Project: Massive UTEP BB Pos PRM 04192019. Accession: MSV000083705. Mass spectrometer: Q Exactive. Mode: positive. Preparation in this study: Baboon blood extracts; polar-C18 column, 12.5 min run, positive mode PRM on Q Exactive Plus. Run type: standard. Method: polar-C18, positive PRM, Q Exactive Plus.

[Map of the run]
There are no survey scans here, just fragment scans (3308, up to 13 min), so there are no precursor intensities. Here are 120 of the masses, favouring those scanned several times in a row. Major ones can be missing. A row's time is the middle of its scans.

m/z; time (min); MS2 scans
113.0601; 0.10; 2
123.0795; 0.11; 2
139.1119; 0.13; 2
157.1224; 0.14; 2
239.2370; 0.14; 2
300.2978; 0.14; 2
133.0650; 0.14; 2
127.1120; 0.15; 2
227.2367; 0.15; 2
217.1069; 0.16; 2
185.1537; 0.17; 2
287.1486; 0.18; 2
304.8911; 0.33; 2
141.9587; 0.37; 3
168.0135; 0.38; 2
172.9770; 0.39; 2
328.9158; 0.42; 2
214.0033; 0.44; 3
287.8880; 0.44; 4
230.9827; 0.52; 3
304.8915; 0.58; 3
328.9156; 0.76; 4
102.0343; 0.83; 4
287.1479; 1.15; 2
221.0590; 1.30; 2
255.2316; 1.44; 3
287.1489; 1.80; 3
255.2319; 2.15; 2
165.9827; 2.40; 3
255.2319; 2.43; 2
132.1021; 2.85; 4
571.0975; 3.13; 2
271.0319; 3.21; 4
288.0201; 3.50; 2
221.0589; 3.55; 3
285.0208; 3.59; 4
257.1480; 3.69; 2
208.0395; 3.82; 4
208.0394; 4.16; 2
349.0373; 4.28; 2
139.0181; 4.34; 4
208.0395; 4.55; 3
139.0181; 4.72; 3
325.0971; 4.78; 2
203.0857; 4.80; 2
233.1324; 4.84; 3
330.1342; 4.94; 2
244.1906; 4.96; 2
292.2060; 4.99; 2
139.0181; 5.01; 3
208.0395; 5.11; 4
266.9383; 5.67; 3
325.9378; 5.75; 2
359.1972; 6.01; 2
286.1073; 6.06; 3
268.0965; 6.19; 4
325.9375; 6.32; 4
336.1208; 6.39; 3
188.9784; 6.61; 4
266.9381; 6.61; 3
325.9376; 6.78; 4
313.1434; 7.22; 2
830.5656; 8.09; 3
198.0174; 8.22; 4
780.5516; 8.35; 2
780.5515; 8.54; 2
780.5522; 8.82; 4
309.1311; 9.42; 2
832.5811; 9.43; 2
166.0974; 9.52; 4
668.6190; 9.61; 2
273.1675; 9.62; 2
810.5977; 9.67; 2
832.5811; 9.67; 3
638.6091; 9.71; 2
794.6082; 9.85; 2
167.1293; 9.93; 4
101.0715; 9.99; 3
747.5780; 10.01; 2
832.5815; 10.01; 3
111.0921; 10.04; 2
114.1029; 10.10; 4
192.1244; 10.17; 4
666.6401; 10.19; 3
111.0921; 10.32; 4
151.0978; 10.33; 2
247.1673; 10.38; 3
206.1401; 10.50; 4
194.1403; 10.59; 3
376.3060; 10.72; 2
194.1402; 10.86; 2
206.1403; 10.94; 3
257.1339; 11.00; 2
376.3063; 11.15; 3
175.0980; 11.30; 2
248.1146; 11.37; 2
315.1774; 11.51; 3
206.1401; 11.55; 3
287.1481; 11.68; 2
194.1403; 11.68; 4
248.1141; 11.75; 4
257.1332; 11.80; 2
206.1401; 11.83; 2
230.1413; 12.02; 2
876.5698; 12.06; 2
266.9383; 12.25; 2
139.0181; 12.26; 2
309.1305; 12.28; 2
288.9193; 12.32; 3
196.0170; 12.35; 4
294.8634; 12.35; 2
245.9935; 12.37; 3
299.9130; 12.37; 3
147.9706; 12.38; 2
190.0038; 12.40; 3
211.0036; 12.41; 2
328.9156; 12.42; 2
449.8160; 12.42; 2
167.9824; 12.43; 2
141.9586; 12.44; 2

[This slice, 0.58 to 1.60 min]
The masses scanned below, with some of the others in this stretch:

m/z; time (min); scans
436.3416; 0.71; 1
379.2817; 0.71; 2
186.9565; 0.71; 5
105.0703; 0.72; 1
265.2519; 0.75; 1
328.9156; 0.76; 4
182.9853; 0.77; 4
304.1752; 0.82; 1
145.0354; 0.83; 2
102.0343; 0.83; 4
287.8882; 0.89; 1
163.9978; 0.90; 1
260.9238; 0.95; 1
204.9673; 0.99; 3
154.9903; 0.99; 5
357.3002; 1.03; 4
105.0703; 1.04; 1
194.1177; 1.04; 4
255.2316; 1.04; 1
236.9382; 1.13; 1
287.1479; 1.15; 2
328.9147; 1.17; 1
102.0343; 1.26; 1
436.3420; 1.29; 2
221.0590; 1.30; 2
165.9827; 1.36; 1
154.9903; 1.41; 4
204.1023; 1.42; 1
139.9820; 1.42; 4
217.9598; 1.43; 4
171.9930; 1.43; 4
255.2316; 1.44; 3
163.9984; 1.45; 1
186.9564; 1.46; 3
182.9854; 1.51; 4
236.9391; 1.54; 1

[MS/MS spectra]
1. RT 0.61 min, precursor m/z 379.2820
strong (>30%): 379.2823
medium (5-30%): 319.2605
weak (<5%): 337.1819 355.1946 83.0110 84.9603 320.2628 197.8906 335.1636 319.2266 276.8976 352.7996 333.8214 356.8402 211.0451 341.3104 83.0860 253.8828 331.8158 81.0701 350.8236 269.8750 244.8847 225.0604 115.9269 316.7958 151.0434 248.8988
Tentative composition C21H40NaO4+.

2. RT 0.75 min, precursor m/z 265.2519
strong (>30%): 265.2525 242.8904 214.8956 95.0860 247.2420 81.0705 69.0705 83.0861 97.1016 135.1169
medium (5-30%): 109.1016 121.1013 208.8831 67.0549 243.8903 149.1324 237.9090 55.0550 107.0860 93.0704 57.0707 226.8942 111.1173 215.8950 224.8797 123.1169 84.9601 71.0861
Ion formula C18H33O+; adduct and structure open. Estimated probability 1.00.
Fragment ions:
265.2525 = precursor
247.2420 = C18H31+ (loss of H2O)
149.1324 = C11H17+ (loss of C7H16O)
135.1169 = C10H15+ (loss of C8H18O)
123.1169 = C9H15+ (loss of C9H18O)
121.1013 = C9H13+ (loss of C9H20O)
111.1173 = C8H15+ (loss of C10H18O)
109.1016 = C8H13+ (loss of C10H20O)
107.0860 = C8H11+ (loss of C10H22O)
97.1016 = C7H13+ (loss of C11H20O)
95.0860 = C7H11+ (loss of C11H22O)
93.0704 = C7H9+ (loss of C11H24O)
83.0861 = C6H11+ (loss of C12H22O)
81.0705 = C6H9+ (loss of C12H24O)
71.0861 = C5H11+ (loss of C13H22O)
69.0705 = C5H9+ (loss of C13H24O)
67.0549 = C5H7+ (loss of C13H26O)
57.0707 = C4H9+
55.0550 = C4H7+

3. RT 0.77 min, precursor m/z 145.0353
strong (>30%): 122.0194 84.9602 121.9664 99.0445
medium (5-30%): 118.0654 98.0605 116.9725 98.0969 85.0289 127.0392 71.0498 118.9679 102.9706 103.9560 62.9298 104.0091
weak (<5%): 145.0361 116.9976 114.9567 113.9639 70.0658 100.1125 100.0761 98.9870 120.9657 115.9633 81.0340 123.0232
Not annotated.

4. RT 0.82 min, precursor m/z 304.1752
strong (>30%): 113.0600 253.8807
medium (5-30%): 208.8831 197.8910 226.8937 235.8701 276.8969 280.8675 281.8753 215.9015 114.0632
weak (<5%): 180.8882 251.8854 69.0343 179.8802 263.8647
Tentatively C=C(C)C(=O)OCCOCCOCCOC(=O)C(=C)C (C14H22O6, [M+NH4]+). Estimated probability 0.64. Class: Carboxylic acids and derivatives.
Fragment ions:
113.0600 = C6H9O2+ (loss of C8H17NO4)
Structure candidates for C14H22O6 [M+NH4]+, most likely first:
64% C=C(C)C(=O)OCCOCCOCCOC(=O)C(=C)C
36% none of these

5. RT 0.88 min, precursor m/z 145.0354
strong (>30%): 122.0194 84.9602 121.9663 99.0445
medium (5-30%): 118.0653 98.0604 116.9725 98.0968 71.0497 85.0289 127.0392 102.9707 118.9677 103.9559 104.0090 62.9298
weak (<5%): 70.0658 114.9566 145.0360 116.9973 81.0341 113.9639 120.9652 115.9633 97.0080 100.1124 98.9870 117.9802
Unknown.

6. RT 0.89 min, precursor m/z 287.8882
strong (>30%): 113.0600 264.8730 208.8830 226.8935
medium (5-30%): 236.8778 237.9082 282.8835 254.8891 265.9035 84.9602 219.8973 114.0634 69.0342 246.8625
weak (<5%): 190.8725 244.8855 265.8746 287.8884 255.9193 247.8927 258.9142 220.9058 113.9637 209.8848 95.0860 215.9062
Reads as inorganic or metal-containing ion. Estimated probability 0.80.

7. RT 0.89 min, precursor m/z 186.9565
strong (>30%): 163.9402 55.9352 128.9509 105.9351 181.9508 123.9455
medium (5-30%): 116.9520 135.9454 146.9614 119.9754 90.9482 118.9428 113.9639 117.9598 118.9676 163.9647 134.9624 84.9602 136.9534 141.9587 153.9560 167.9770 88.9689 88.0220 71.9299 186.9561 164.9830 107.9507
Reads as inorganic or metal-containing ion. Estimated probability 0.80.

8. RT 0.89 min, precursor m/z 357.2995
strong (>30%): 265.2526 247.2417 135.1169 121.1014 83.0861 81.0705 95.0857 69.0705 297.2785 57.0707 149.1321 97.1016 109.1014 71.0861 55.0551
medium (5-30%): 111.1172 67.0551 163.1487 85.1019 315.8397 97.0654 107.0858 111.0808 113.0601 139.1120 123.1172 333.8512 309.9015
C21H41O4+; most likely C21H40O4 as [M+H]+. No structure assigned. Estimated probability 0.98. Class: Fatty Acyls.
Fragment ions:
297.2785 = C19H37O2+ (loss of C2H4O2)
265.2526 = C18H33O+ (loss of C3H8O3)
247.2417 = C18H31+
163.1487 = C12H19+
149.1321 = C11H17+
139.1120 = C9H15O+
135.1169 = C10H15+
123.1172 = C9H15+
121.1014 = C9H13+
113.0601 = C6H9O2+
111.1172 = C8H15+
111.0808 = C7H11O+
109.1014 = C8H13+
107.0858 = C8H11+
97.1016 = C7H13+
97.0654 = C6H9O+
95.0857 = C7H11+
85.1019 = C6H13+
83.0861 = C6H11+
81.0705 = C6H9+
71.0861 = C5H11+
69.0705 = C5H9+
67.0551 = C5H7+
57.0707 = C4H9+
55.0551 = C4H7+
Structure candidates for C21H40O4 [M+H]+, most likely first:
10% methyl 3-acetyloxyoctadecanoate, CCCCCCCCCCCCCCCC(CC(=O)OC)OC(C)=O
9% methyl 9-acetyloxyoctadecanoate, CCCCCCCCCC(CCCCCCCC(=O)OC)OC(C)=O
8% methyl 10-acetyloxyoctadecanoate, CCCCCCCCC(CCCCCCCCC(=O)OC)OC(C)=O
8% methyl 5-acetyloxyoctadecanoate, CCCCCCCCCCCCCC(CCCC(=O)OC)OC(C)=O
5% methyl 7-acetyloxyoctadecanoate, CCCCCCCCCCCC(CCCCCC(=O)OC)OC(C)=O
60% none of these

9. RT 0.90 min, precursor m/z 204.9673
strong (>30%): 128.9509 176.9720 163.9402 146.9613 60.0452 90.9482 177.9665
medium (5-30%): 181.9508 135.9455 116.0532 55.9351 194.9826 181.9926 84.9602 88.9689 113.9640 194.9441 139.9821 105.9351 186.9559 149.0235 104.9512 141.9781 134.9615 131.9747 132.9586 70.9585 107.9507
Reads as inorganic or metal-containing ion. Estimated probability 0.80.

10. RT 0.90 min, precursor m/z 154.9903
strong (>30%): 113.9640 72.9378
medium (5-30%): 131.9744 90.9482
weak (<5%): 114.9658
Reads as inorganic or metal-containing ion. Estimated probability 0.80.

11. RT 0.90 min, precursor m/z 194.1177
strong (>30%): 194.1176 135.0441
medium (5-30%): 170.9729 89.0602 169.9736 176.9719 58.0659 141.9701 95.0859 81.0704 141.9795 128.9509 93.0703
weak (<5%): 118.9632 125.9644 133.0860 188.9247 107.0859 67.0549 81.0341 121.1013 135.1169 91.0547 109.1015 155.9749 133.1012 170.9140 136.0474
C11H16NO2+; most likely C11H15NO2 as [M+H]+. No structure assigned. Estimated probability 0.79.
Fragment ions:
194.1176 = precursor
135.1169 = C10H15+ (loss of CHNO2)
135.0441 = C8H7O2+ (loss of C3H9N)
133.1012 = C10H13+ (loss of CH3NO2)
121.1013 = C9H13+ (loss of C2H3NO2)
109.1015 = C8H13+ (loss of C3H3NO2)
107.0859 = C8H11+ (loss of C3H5NO2)
95.0859 = C7H11+ (loss of C4H5NO2)
93.0703 = C7H9+ (loss of C4H7NO2)
91.0547 = C7H7+ (loss of C4H9NO2)
81.0704 = C6H9+ (loss of C5H7NO2)
81.0341 = C5H5O+ (loss of C6H11NO)
67.0549 = C5H7+ (loss of C6H9NO2)
58.0659 = C3H8N+ (loss of C8H8O2)
Structure candidates for C11H15NO2 [M+H]+, most likely first:
7% 3,4-Methylenedioxy-N-methylamphetamine (MDMA), CNC(C)Cc1ccc2c(c1)OCO2
4% 1,3-Benzodioxolylbutanamine, CCC(N)Cc1ccc2c(c1)OCO2
89% none of these

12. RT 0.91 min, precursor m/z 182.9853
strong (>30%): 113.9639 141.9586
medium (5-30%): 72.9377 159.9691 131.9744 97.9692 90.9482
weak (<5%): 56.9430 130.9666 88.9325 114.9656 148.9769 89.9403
Reads as inorganic or metal-containing ion. Estimated probability 0.80.

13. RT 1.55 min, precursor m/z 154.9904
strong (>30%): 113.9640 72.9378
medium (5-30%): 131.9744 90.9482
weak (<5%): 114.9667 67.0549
Reads as inorganic or metal-containing ion. Estimated probability 0.80.

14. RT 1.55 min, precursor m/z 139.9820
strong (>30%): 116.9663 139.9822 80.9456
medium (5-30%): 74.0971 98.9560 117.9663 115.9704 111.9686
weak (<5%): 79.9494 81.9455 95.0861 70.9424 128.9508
Reads as inorganic or metal-containing ion. Estimated probability 0.80.

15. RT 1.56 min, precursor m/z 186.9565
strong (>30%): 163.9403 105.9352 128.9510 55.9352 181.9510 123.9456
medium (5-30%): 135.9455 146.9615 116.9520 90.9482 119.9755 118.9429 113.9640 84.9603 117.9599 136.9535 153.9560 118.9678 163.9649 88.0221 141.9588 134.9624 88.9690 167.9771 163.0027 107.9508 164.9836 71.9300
Reads as inorganic or metal-containing ion. Estimated probability 0.80.

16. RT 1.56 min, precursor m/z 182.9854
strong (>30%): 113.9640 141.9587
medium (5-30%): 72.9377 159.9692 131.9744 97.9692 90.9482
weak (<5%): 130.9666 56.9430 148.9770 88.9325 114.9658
Reads as inorganic or metal-containing ion. Estimated probability 0.80.

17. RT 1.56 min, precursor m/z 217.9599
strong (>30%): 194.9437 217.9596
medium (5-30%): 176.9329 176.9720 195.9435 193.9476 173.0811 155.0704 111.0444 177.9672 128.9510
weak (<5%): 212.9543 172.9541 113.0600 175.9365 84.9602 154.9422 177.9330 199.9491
Reads as inorganic or metal-containing ion. Estimated probability 0.80.

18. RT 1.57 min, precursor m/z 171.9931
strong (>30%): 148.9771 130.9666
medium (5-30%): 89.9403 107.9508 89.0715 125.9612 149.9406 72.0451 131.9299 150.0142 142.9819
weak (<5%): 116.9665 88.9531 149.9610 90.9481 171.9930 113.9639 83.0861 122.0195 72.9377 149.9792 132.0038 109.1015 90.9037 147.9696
Reads as inorganic or metal-containing ion. Estimated probability 0.80.

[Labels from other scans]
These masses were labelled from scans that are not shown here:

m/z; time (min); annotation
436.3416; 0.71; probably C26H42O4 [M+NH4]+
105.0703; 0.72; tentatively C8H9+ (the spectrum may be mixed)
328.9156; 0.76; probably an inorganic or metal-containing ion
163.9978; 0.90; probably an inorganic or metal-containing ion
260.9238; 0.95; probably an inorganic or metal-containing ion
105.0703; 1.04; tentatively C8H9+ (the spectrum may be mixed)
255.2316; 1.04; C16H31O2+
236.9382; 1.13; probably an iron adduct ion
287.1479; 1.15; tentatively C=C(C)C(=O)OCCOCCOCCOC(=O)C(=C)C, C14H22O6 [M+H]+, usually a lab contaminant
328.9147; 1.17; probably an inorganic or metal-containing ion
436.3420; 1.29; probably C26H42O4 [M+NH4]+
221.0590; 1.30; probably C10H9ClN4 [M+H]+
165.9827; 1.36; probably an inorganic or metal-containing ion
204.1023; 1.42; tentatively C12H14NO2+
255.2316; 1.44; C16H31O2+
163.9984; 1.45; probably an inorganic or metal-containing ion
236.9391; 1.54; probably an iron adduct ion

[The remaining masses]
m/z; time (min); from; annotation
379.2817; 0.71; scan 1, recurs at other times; tentatively C21H40NaO4+ (perhaps background, or a peak's tail)
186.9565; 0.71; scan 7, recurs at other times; probably an inorganic or metal-containing ion (perhaps background, or a peak's tail)
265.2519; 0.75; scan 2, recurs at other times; C18H33O+ (perhaps background, or a peak's tail)
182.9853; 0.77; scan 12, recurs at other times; probably an inorganic or metal-containing ion (perhaps background, or a peak's tail)
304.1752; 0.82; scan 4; tentatively C=C(C)C(=O)OCCOCCOCCOC(=O)C(=C)C, C14H22O6 [M+NH4]+, usually a lab contaminant
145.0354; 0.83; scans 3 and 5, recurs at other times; unlabelled (perhaps background, or a peak's tail)
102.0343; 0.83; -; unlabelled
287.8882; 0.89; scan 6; probably an inorganic or metal-containing ion
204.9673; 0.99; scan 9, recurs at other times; probably an inorganic or metal-containing ion (perhaps background, or a peak's tail)
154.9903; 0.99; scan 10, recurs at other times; probably an inorganic or metal-containing ion (perhaps background, or a peak's tail)
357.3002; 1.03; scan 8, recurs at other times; probably C21H40O4 [M+H]+ (perhaps background, or a peak's tail)
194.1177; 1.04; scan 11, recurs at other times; probably C11H15NO2 [M+H]+ (perhaps background, or a peak's tail)
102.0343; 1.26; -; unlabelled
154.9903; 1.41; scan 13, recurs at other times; probably an inorganic or metal-containing ion (perhaps background, or a peak's tail)
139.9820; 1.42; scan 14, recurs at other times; probably an inorganic or metal-containing ion (perhaps background, or a peak's tail)
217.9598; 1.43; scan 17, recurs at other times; probably an inorganic or metal-containing ion (perhaps background, or a peak's tail)
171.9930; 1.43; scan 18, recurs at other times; probably an inorganic or metal-containing ion (perhaps background, or a peak's tail)
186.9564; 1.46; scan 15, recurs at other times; probably an inorganic or metal-containing ion (perhaps background, or a peak's tail)
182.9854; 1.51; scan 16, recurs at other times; probably an inorganic or metal-containing ion (perhaps background, or a peak's tail)